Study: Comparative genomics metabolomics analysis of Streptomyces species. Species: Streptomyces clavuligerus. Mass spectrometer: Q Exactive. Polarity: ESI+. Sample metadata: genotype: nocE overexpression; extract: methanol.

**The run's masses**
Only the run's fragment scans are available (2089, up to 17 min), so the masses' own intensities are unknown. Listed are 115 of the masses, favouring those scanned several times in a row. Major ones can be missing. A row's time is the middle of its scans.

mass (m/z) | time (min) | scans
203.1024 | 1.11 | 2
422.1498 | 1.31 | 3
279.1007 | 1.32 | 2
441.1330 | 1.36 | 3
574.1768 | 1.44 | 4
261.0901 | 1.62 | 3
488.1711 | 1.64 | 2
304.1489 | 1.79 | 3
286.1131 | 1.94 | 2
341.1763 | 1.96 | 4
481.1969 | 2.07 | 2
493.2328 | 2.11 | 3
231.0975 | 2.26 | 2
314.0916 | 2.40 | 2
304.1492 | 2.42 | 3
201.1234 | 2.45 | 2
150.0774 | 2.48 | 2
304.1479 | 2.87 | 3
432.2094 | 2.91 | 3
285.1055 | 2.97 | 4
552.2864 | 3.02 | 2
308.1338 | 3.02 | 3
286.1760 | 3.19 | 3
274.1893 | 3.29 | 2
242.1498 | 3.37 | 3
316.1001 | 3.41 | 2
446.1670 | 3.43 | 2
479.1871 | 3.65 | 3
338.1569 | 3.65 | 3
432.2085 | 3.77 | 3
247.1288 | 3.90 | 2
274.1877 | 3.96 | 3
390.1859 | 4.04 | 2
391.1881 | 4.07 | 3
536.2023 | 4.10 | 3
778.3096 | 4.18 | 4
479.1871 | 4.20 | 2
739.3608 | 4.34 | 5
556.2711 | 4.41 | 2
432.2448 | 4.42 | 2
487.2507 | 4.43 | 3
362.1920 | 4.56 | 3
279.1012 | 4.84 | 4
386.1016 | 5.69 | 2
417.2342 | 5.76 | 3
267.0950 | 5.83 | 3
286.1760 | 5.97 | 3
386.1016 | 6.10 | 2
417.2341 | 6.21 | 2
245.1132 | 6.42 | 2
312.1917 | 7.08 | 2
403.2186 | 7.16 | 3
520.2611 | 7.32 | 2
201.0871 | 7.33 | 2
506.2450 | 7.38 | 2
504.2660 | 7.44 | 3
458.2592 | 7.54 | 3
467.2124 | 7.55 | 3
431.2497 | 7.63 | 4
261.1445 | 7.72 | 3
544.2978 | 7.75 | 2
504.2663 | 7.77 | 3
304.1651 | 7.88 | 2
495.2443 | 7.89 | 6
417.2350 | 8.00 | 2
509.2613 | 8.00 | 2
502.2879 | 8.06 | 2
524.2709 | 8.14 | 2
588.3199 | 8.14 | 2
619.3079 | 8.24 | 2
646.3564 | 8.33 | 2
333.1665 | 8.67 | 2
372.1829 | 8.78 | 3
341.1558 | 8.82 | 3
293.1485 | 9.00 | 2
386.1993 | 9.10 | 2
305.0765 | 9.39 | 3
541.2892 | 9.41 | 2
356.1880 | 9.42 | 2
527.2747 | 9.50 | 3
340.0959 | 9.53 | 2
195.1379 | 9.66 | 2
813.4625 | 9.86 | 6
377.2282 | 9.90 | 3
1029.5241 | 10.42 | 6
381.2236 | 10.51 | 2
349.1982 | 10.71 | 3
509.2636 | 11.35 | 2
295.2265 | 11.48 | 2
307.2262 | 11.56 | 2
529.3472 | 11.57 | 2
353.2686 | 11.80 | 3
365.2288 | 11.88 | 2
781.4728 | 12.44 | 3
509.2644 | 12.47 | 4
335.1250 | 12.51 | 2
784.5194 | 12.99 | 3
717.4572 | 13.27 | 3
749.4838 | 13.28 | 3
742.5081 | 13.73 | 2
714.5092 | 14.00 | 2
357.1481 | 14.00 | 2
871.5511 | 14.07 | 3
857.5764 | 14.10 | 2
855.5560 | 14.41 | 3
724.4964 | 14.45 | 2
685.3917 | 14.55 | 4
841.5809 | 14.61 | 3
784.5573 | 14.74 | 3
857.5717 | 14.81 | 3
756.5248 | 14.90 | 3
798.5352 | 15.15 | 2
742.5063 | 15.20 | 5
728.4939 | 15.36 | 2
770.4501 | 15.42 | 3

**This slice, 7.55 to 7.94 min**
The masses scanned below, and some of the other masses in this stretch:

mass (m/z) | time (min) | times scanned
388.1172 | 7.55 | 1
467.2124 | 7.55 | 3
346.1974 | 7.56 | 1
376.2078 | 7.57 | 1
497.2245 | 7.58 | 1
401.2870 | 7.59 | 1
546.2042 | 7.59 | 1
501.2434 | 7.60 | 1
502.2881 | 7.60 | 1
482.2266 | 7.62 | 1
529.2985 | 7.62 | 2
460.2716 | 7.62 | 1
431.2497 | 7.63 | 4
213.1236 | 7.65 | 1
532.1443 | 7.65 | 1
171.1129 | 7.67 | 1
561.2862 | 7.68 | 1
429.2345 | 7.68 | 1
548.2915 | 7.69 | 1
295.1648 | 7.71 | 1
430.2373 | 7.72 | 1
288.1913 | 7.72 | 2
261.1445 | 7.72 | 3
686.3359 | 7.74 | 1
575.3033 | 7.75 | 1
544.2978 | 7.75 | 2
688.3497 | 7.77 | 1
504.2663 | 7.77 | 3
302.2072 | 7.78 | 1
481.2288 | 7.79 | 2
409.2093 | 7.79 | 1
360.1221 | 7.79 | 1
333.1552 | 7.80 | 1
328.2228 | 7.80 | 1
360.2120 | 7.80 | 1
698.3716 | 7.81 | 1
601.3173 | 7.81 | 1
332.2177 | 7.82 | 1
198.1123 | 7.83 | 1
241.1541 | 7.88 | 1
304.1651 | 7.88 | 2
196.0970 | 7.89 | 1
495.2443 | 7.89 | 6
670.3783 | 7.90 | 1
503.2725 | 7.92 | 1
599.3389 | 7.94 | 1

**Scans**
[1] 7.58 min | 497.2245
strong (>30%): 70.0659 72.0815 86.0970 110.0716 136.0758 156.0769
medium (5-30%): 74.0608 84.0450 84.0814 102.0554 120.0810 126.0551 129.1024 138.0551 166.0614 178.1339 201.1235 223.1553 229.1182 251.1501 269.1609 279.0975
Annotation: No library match. No formula scored well. Small ions: 156.0769 C6H10N3O2+, 138.0551 C7H8NO2+, 136.0758 C8H10NO+, 129.1024 C6H13N2O+, 126.0551 C6H8NO2+, 120.0810 C8H10N+, 110.0716 C5H8N3+, 102.0554 C4H8NO2+, 86.0970 C5H12N+, 84.0814 C5H10N+, 84.0450 C4H6NO+, 74.0608 C3H8NO+, 72.0815 C4H10N+. Often a marker: 136.0758 (tyrosine immonium), 110.0716 (histidine immonium), 86.0970 (leucine or isoleucine immonium); isomers are possible.

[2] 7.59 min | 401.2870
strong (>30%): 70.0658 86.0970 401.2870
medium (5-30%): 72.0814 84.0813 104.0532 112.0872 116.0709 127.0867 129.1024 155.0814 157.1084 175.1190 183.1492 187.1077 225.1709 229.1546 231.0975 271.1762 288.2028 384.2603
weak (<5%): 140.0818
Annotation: C18H37N6O4+; most likely C18H36N6O4 as [M+H]+. No structure assigned.
Peak formulas, by exact mass:
70.0658: C4H8N+
72.0814: C4H10N+
84.0813: C5H10N+
86.0970: C5H12N+
112.0872: C5H10N3+
116.0709: C5H10NO2+
127.0867: C6H11N2O+
129.1024: C6H13N2O+
140.0818: C6H10N3O+
155.0814: C7H11N2O2+
157.1084: C6H13N4O+
175.1190: C6H15N4O2+
183.1492: C10H19N2O+
187.1077: C8H15N2O3+
225.1709: C11H21N4O+
229.1546: C11H21N2O3+
231.0975: C7H13N5O4+•
271.1762: C12H23N4O3+
288.2028: C12H26N5O3+
384.2603: C18H34N5O4+ (loss of NH3)
401.2870: C18H37N6O4+ precursor
Ranked candidates for C18H36N6O4 [M+H]+:
Arg-Ile-Ile, CCC(C)C(NC(=O)C(NC(=O)C(N)CCCN=C(N)N)C(C)CC)C(=O)O: 0.08
Arg-Ile-Leu, CCC(C)C(NC(=O)C(N)CCCN=C(N)N)C(=O)NC(CC(C)C)C(=O)O: 0.04
Arg-Leu-Ile, CCC(C)C(NC(=O)C(CC(C)C)NC(=O)C(N)CCCN=C(N)N)C(=O)O: 0.04
not listed: 0.84

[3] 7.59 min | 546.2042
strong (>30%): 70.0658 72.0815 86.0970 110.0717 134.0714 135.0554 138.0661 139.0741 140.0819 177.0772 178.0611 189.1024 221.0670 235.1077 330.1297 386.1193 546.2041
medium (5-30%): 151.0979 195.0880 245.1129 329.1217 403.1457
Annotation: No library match. Candidate ion formulas, none certain: C21H32N5O12+, score 0.37. Small ions: 151.0979 C7H11N4+, 140.0819 C6H10N3O+, 138.0661 C6H8N3O+, 134.0714 C7H8N3+, 110.0717 C5H8N3+, 86.0970 C5H12N+, 72.0815 C4H10N+, 70.0658 C4H8N+. Often a marker: 110.0717 (histidine immonium), 86.0970 (leucine or isoleucine immonium), 70.0658 (proline immonium); isomers are possible.

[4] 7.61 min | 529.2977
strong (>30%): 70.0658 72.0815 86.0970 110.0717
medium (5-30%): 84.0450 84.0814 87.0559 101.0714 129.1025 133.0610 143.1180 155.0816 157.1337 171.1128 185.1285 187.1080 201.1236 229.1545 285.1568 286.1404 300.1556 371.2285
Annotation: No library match. Candidate ion formulas, none certain: C23H41N6O8+, score 0.20. Small ions: 171.1128 C8H15N2O2+, 157.1337 C8H17N2O+, 155.0816 C7H11N2O2+, 143.1180 C7H15N2O+, 129.1025 C6H13N2O+, 110.0717 C5H8N3+, 101.0714 C4H9N2O+, 87.0559 C3H7N2O+, 86.0970 C5H12N+, 84.0814 C5H10N+, 84.0450 C4H6NO+, 72.0815 C4H10N+, 70.0658 C4H8N+. Often a marker: 110.0717 (histidine immonium), 86.0970 (leucine or isoleucine immonium), 70.0658 (proline immonium); isomers are possible.

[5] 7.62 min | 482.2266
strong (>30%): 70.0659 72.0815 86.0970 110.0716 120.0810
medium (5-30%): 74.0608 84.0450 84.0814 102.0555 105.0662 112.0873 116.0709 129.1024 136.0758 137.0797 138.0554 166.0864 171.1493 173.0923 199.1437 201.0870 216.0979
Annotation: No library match. No formula scored well. Small ions: 173.0923 C7H13N2O3+, 171.1493 C9H19N2O+, 138.0554 C7H8NO2+, 136.0758 C8H10NO+, 129.1024 C6H13N2O+, 120.0810 C8H10N+, 116.0709 C5H10NO2+, 112.0873 C5H10N3+, 110.0716 C5H8N3+, 105.0662 C3H9N2O2+, 102.0555 C4H8NO2+, 86.0970 C5H12N+, 84.0814 C5H10N+, 84.0450 C4H6NO+, 74.0608 C3H8NO+, 72.0815 C4H10N+, 70.0659 C4H8N+. Often a marker: 136.0758 (tyrosine immonium), 120.0810 (phenylalanine immonium), 110.0716 (histidine immonium); isomers are possible.

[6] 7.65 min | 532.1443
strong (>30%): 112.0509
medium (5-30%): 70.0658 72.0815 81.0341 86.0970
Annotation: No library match. No formula scored well. Small ions: 112.0509 C4H6N3O+, 86.0970 C5H12N+, 81.0341 C5H5O+, 72.0815 C4H10N+, 70.0658 C4H8N+. Often a marker: 86.0970 (leucine or isoleucine immonium), 70.0658 (proline immonium); isomers are possible.

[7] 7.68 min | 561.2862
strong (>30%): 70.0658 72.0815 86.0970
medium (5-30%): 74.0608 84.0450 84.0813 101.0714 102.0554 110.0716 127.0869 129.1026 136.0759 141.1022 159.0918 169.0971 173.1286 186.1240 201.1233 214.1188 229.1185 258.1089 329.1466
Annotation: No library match. No formula scored well. Small ions: 173.1286 C8H17N2O2+, 169.0971 C8H13N2O2+, 159.0918 C10H11N2+, 141.1022 C7H13N2O+, 136.0759 C8H10NO+, 129.1026 C6H13N2O+, 127.0869 C6H11N2O+, 110.0716 C5H8N3+, 102.0554 C4H8NO2+, 101.0714 C4H9N2O+, 86.0970 C5H12N+, 84.0813 C5H10N+, 84.0450 C4H6NO+, 74.0608 C3H8NO+, 72.0815 C4H10N+, 70.0658 C4H8N+. Often a marker: 136.0759 (tyrosine immonium), 110.0716 (histidine immonium), 86.0970 (leucine or isoleucine immonium); isomers are possible.

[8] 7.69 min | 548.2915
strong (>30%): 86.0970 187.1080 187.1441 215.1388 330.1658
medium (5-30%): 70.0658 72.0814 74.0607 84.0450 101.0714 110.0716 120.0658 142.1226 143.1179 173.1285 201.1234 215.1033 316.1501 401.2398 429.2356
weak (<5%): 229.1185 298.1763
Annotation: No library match. No formula scored well. Small ions: 173.1285 C8H17N2O2+, 143.1179 C7H15N2O+, 142.1226 C8H16NO+, 120.0658 C4H10NO3+, 110.0716 C5H8N3+, 101.0714 C4H9N2O+, 86.0970 C5H12N+, 84.0450 C4H6NO+, 74.0607 C3H8NO+, 72.0814 C4H10N+, 70.0658 C4H8N+. Often a marker: 86.0970 (leucine or isoleucine immonium), 70.0658 (proline immonium); isomers are possible.

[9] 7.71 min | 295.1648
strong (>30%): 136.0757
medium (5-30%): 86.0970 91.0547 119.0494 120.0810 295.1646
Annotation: [M+H]+, C15H22N2O4, CC(C)CC(NC(=O)C(N)Cc1ccc(O)cc1)C(=O)O, H-Tyr-Leu-OH [level 2] Alternative with the same formula: H-Tyr-Ile-OH (CCC(C)C(NC(=O)C(N)Cc1ccc(O)cc1)C(=O)O).
Peak formulas, by exact mass:
86.0970: C5H12N+
91.0547: C7H7+
119.0494: C8H7O+
120.0810: C8H10N+
136.0757: C8H10NO+
295.1646: C15H23N2O4+ precursor

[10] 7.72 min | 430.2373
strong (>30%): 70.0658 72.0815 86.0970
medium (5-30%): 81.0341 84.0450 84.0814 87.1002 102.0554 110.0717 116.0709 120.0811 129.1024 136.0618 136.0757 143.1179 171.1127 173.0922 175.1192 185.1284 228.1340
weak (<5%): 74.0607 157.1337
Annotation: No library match. Candidate ion formulas, none certain: C20H36N3O5S+, score 0.12. Small ions: 173.0922 C7H13N2O3+, 143.1179 C7H15N2O+, 136.0757 C8H10NO+, 136.0618 C5H6N5+, 129.1024 C6H13N2O+, 120.0811 C8H10N+, 116.0709 C5H10NO2+, 110.0717 C5H8N3+, 102.0554 C4H8NO2+, 86.0970 C5H12N+, 84.0814 C5H10N+, 84.0450 C4H6NO+, 81.0341 C5H5O+, 72.0815 C4H10N+, 70.0658 C4H8N+. Often a marker: 136.0618 (protonated adenine), 86.0970 (leucine or isoleucine immonium), 84.0814 (lysine or pipecolate immonium); isomers are possible.

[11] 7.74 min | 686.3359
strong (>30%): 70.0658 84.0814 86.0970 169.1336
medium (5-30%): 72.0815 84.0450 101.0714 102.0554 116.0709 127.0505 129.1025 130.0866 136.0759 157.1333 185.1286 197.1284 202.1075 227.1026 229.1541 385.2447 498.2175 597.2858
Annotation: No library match. No formula scored well. Small ions: 169.1336 C9H17N2O+, 136.0759 C8H10NO+, 130.0866 C6H12NO2+, 129.1025 C6H13N2O+, 127.0505 C5H7N2O2+, 116.0709 C5H10NO2+, 102.0554 C4H8NO2+, 101.0714 C4H9N2O+, 86.0970 C5H12N+, 84.0814 C5H10N+, 84.0450 C4H6NO+, 72.0815 C4H10N+, 70.0658 C4H8N+. Often a marker: 86.0970 (leucine or isoleucine immonium), 84.0814 (lysine or pipecolate immonium), 70.0658 (proline immonium); isomers are possible.

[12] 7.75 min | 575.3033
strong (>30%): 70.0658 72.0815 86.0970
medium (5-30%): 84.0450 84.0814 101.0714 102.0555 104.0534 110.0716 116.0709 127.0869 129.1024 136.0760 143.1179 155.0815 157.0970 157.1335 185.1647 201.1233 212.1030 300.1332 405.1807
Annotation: Best ion formula, uncertain: C24H43N6O10+. The call may need more than this one scan.
Peak formulas, by exact mass:
70.0658: C4H8N+
72.0815: C4H10N+
84.0450: C4H6NO+
84.0814: C5H10N+
86.0970: C5H12N+
101.0714: C4H9N2O+
102.0555: C4H8NO2+
110.0716: C5H8N3+
116.0709: C5H10NO2+
127.0869: C6H11N2O+
129.1024: C6H13N2O+
136.0760: C8H10NO+
143.1179: C7H15N2O+
155.0815: C7H11N2O2+
157.0970: C7H13N2O2+
157.1335: C8H17N2O+
185.1647: C10H21N2O+
201.1233: C9H17N2O3+
212.1030: C9H14N3O3+

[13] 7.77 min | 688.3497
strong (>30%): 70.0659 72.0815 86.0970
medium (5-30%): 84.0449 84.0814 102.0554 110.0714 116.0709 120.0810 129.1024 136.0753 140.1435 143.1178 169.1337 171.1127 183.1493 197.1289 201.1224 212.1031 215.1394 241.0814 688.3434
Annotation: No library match. No formula scored well. Small ions: 169.1337 C9H17N2O+, 143.1178 C7H15N2O+, 140.1435 C9H18N+, 129.1024 C6H13N2O+, 120.0810 C8H10N+, 116.0709 C5H10NO2+, 110.0714 C5H8N3+, 102.0554 C4H8NO2+, 86.0970 C5H12N+, 84.0814 C5H10N+, 84.0449 C4H6NO+, 72.0815 C4H10N+, 70.0659 C4H8N+. Often a marker: 86.0970 (leucine or isoleucine immonium), 84.0814 (lysine or pipecolate immonium), 84.0449 (glutamate or glutamine fragment); isomers are possible.

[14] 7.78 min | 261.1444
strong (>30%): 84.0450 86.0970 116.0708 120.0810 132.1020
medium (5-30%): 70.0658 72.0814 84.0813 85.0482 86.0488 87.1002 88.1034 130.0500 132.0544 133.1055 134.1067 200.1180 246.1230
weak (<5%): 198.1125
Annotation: Composition C11H21N2O5+; not identified further. Likely class: Carboxylic acids and derivatives.
Peak formulas, by exact mass:
70.0658: C4H8N+
72.0814: C4H10N+
84.0450: C4H6NO+
84.0813: C5H10N+
86.0970: C5H12N+
116.0708: C5H10NO2+
120.0810: C8H10N+
130.0500: C5H8NO3+
132.1020: C6H14NO2+
198.1125: C10H16NO3+ (loss of CH5NO2)

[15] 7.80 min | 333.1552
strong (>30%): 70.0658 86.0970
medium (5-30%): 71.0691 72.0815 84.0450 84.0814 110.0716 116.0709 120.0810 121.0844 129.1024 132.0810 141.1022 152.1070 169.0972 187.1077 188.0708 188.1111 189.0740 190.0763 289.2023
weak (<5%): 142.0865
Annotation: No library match. Candidate ion formulas, none certain: C16H21N4O4+, score 0.18. Small ions: 169.0972 C8H13N2O2+, 152.1070 C9H14NO+, 141.1022 C7H13N2O+, 132.0810 C9H10N+, 129.1024 C6H13N2O+, 120.0810 C8H10N+, 116.0709 C5H10NO2+, 110.0716 C5H8N3+, 86.0970 C5H12N+, 84.0814 C5H10N+, 84.0450 C4H6NO+, 72.0815 C4H10N+, 70.0658 C4H8N+. Often a marker: 120.0810 (phenylalanine immonium), 86.0970 (leucine or isoleucine immonium), 70.0658 (proline immonium); isomers are possible.

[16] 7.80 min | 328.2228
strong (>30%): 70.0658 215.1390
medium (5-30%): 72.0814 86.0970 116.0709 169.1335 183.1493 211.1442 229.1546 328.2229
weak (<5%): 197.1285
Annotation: C16H30N3O4+; most likely C16H29N3O4 as [M+H]+. No structure assigned.
Peak formulas, by exact mass:
70.0658: C4H8N+
72.0814: C4H10N+
86.0970: C5H12N+
116.0709: C5H10NO2+
169.1335: C9H17N2O+
183.1493: C10H19N2O+
197.1285: C10H17N2O2+
211.1442: C11H19N2O2+
215.1390: C10H19N2O3+
229.1546: C11H21N2O3+ (loss of C5H9NO)
328.2229: C16H30N3O4+ precursor
Ranked candidates for C16H29N3O4 [M+H]+:
Ile-Pro-Val, CCC(C)C(N)C(=O)N1CCCC1C(=O)NC(C(=O)O)C(C)C: 0.28
Leu-Pro-Val, CC(C)CC(N)C(=O)N1CCCC1C(=O)NC(C(=O)O)C(C)C: 0.10
CCC(C)C(NC(=O)C1CCCN1C(=O)C(N)C(C)C)C(=O)O: 0.03
not listed: 0.59

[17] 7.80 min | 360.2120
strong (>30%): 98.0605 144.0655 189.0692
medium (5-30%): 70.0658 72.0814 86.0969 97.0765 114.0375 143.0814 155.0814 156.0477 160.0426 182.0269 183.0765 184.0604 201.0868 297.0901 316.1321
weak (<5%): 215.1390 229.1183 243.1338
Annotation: C16H30N3O6+; most likely C16H29N3O6 as [M+H]+. No structure assigned. This scan alone may not settle the call.
Peak formulas, by exact mass:
70.0658: C4H8N+
72.0814: C4H10N+
86.0969: C5H12N+
97.0765: C5H9N2+
98.0605: C5H8NO+
143.0814: C6H11N2O2+
144.0655: C6H10NO3+
155.0814: C7H11N2O2+
183.0765: C8H11N2O3+
184.0604: C8H10NO4+
201.0868: C8H13N2O4+
215.1390: C10H19N2O3+
229.1183: C10H17N2O4+
243.1338: C11H19N2O4+
Ranked candidates for C16H29N3O6 [M+H]+:
Glu-Val-Ile, CCC(C)C(NC(=O)C(NC(=O)C(N)CCC(=O)O)C(C)C)C(=O)O: 0.25
Glu-Val-Leu, CC(C)CC(NC(=O)C(NC(=O)C(N)CCC(=O)O)C(C)C)C(=O)O: 0.07
not listed: 0.68

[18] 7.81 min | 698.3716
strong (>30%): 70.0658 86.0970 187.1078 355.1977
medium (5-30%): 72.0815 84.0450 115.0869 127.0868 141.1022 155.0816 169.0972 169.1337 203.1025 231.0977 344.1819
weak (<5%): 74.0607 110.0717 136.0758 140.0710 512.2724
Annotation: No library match. No formula scored well. Small ions: 169.1337 C9H17N2O+, 169.0972 C8H13N2O2+, 155.0816 C7H11N2O2+, 141.1022 C7H13N2O+, 127.0868 C6H11N2O+, 115.0869 C5H11N2O+, 86.0970 C5H12N+, 84.0450 C4H6NO+, 72.0815 C4H10N+, 70.0658 C4H8N+. Often a marker: 86.0970 (leucine or isoleucine immonium), 70.0658 (proline immonium); isomers are possible.

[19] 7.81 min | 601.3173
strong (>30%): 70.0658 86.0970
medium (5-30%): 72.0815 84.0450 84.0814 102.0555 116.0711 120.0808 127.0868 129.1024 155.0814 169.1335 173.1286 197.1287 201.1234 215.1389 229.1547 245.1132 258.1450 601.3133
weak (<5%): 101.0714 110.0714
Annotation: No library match. Candidate ion formulas, none certain: C25H49N2O14+, score 0.29. Small ions: 173.1286 C8H17N2O2+, 155.0814 C7H11N2O2+, 129.1024 C6H13N2O+, 127.0868 C6H11N2O+, 120.0808 C8H10N+, 116.0711 C5H10NO2+, 102.0555 C4H8NO2+, 86.0970 C5H12N+, 84.0814 C5H10N+, 84.0450 C4H6NO+, 72.0815 C4H10N+, 70.0658 C4H8N+. Often a marker: 86.0970 (leucine or isoleucine immonium), 84.0814 (lysine or pipecolate immonium), 70.0658 (proline immonium); isomers are possible.

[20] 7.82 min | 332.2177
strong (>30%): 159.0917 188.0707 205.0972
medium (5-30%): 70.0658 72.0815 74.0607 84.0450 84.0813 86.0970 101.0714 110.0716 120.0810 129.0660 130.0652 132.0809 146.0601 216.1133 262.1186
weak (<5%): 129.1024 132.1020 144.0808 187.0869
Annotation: C15H30N3O5+; most likely C15H29N3O5 as [M+H]+. No structure assigned. Some main peaks are unassigned, so the spectrum may be mixed.

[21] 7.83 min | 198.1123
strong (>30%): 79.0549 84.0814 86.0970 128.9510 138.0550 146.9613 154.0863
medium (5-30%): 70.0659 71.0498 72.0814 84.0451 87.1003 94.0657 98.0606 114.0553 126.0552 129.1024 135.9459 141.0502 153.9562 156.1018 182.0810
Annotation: Composition C10H16NO3+; not identified further.
Peak formulas, by exact mass:
70.0659: C4H8N+
71.0498: C4H7O+
72.0814: C4H10N+
79.0549: C6H7+
84.0451: C4H6NO+
84.0814: C5H10N+
86.0970: C5H12N+
94.0657: C6H8N+
98.0606: C5H8NO+
114.0553: C5H8NO2+ (loss of C5H8O)
126.0552: C6H8NO2+ (loss of C4H8O)
138.0550: C7H8NO2+ (loss of C3H8O)
154.0863: C8H12NO2+ (loss of C2H4O)
156.1018: C8H14NO2+ (loss of C2H2O)
182.0810: C9H12NO3+ (loss of CH4)

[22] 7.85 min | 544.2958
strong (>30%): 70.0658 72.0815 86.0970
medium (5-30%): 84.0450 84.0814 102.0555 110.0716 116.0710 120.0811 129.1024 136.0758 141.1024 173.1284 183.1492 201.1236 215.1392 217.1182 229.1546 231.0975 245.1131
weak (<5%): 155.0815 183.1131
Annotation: Best ion formula, uncertain: C24H42N5O9+. This scan alone may not settle the call.
Peak formulas, by exact mass:
70.0658: C4H8N+
72.0815: C4H10N+
84.0450: C4H6NO+
84.0814: C5H10N+
86.0970: C5H12N+
102.0555: C4H8NO2+
110.0716: C5H8N3+
116.0710: C5H10NO2+
120.0811: C8H10N+
129.1024: C6H13N2O+
136.0758: C8H10NO+
141.1024: C7H13N2O+
155.0815: C7H11N2O2+
173.1284: C8H17N2O2+
183.1131: C9H15N2O2+
183.1492: C10H19N2O+
201.1236: C9H17N2O3+
215.1392: C10H19N2O3+
217.1182: C9H17N2O4+
229.1546: C11H21N2O3+
231.0975: C9H15N2O5+
245.1131: C10H17N2O5+

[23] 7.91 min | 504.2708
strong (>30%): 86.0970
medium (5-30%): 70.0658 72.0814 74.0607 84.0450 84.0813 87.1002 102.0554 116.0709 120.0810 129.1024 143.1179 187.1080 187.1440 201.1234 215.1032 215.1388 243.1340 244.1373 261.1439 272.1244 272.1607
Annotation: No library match. Candidate ion formulas, none certain: C26H38N3O7+, score 0.27. Small ions: 143.1179 C7H15N2O+, 129.1024 C6H13N2O+, 120.0810 C8H10N+, 116.0709 C5H10NO2+, 102.0554 C4H8NO2+, 86.0970 C5H12N+, 84.0813 C5H10N+, 84.0450 C4H6NO+, 74.0607 C3H8NO+, 72.0814 C4H10N+, 70.0658 C4H8N+. Often a marker: 86.0970 (leucine or isoleucine immonium), 70.0658 (proline immonium); isomers are possible.

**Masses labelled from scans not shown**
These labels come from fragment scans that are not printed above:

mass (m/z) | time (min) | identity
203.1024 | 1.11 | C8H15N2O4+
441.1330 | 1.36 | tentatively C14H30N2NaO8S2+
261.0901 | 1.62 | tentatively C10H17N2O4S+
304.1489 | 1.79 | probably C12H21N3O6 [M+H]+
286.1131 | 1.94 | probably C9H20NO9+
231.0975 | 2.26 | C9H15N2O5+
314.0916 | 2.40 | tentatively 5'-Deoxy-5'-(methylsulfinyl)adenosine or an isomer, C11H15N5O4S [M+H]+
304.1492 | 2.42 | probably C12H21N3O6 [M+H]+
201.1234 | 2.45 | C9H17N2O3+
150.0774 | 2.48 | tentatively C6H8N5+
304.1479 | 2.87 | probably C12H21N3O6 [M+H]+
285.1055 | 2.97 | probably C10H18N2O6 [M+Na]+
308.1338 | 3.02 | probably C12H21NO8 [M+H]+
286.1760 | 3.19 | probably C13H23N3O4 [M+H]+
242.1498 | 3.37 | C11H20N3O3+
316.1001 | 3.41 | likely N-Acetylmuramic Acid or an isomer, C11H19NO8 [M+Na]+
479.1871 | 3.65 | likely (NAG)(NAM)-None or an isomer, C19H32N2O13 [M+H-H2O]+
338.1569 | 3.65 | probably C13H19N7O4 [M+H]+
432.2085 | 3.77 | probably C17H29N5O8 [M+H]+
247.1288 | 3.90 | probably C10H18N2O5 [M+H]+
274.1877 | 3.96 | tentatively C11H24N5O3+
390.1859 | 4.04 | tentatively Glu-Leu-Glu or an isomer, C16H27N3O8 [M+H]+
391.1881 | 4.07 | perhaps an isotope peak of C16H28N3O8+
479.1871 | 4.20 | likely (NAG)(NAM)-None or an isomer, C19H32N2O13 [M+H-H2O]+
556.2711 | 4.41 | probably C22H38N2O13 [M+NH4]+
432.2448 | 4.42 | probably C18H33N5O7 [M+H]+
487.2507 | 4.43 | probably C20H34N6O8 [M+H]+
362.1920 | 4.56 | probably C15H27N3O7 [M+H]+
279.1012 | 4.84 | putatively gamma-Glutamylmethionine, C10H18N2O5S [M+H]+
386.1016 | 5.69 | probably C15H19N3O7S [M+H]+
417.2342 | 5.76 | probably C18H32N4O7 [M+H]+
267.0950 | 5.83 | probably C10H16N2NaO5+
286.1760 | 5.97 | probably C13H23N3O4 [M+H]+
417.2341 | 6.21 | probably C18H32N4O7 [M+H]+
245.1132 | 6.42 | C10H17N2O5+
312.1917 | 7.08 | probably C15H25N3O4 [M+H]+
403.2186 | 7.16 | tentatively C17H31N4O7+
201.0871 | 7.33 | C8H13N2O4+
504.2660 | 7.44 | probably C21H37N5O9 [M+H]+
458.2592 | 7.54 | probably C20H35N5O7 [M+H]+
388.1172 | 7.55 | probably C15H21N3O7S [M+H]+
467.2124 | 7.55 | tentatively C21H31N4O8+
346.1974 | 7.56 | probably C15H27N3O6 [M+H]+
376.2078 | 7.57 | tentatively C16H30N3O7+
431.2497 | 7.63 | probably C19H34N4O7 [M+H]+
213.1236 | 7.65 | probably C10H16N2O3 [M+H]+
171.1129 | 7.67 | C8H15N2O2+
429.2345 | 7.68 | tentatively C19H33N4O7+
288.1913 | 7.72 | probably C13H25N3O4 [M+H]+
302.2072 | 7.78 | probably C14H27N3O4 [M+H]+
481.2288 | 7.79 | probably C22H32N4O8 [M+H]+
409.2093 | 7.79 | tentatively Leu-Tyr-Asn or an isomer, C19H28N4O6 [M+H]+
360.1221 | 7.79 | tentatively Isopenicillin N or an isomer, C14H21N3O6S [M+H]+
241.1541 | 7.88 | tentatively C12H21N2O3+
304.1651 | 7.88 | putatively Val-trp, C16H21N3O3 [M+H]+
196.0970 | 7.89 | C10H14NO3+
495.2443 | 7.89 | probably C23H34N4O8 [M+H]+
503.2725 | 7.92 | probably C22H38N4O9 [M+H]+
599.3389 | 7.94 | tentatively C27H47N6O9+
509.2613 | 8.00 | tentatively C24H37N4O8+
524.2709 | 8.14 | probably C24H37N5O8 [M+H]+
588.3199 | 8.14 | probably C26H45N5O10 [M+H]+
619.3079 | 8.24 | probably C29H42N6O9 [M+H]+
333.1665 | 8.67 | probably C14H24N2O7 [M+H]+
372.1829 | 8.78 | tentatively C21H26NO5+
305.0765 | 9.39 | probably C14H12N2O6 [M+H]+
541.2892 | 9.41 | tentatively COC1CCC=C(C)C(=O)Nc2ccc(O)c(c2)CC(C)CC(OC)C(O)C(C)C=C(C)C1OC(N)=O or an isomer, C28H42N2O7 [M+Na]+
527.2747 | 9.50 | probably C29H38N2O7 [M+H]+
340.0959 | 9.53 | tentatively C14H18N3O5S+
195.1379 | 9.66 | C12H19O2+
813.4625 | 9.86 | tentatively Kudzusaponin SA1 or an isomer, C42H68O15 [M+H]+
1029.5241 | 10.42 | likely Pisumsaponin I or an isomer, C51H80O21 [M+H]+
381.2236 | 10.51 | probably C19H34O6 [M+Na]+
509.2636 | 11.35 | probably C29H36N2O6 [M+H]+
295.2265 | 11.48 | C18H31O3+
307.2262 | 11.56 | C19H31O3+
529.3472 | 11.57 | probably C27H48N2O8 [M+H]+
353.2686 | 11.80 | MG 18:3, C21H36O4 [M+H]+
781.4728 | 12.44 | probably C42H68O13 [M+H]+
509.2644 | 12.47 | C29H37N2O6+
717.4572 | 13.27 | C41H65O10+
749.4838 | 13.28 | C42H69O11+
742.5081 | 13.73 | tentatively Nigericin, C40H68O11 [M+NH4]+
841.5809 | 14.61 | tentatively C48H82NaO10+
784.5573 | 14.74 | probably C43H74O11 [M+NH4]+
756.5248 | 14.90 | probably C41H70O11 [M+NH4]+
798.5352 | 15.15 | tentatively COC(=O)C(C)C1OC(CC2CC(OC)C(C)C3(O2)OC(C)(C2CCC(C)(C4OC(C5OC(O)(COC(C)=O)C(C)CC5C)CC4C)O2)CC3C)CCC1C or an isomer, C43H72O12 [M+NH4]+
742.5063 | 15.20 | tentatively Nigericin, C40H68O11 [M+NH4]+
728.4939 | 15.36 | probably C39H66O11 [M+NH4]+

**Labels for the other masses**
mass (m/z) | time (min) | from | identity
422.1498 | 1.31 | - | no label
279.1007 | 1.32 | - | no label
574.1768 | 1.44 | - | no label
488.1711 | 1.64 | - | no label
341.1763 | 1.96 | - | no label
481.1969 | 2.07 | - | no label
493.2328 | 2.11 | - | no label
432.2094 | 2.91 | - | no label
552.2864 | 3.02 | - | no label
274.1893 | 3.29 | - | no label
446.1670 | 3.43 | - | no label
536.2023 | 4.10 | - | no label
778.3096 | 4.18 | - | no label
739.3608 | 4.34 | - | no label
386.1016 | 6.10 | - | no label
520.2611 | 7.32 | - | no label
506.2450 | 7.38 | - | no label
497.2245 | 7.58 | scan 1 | no label
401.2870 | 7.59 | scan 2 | probably C18H36N6O4 [M+H]+
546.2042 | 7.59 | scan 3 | no label
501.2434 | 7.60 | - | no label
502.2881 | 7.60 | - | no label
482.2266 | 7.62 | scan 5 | no label
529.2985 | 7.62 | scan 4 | no label
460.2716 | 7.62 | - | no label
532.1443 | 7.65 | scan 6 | no label
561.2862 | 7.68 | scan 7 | no label
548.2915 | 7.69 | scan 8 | no label
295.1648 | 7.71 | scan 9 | putatively H-Tyr-Leu-OH or an isomer, C15H22N2O4 [M+H]+
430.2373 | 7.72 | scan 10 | no label
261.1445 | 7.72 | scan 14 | C11H21N2O5+
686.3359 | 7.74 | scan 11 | no label
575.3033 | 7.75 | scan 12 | tentatively C24H43N6O10+
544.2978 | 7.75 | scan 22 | tentatively C24H42N5O9+
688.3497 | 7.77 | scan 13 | no label
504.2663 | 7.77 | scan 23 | no label
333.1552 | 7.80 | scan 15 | no label
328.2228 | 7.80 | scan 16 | probably C16H29N3O4 [M+H]+
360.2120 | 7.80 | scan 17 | probably C16H29N3O6 [M+H]+
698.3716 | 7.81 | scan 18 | no label
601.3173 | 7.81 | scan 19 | no label
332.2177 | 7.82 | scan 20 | probably C15H29N3O5 [M+H]+ (the spectrum may be mixed)
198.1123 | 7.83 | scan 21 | C10H16NO3+
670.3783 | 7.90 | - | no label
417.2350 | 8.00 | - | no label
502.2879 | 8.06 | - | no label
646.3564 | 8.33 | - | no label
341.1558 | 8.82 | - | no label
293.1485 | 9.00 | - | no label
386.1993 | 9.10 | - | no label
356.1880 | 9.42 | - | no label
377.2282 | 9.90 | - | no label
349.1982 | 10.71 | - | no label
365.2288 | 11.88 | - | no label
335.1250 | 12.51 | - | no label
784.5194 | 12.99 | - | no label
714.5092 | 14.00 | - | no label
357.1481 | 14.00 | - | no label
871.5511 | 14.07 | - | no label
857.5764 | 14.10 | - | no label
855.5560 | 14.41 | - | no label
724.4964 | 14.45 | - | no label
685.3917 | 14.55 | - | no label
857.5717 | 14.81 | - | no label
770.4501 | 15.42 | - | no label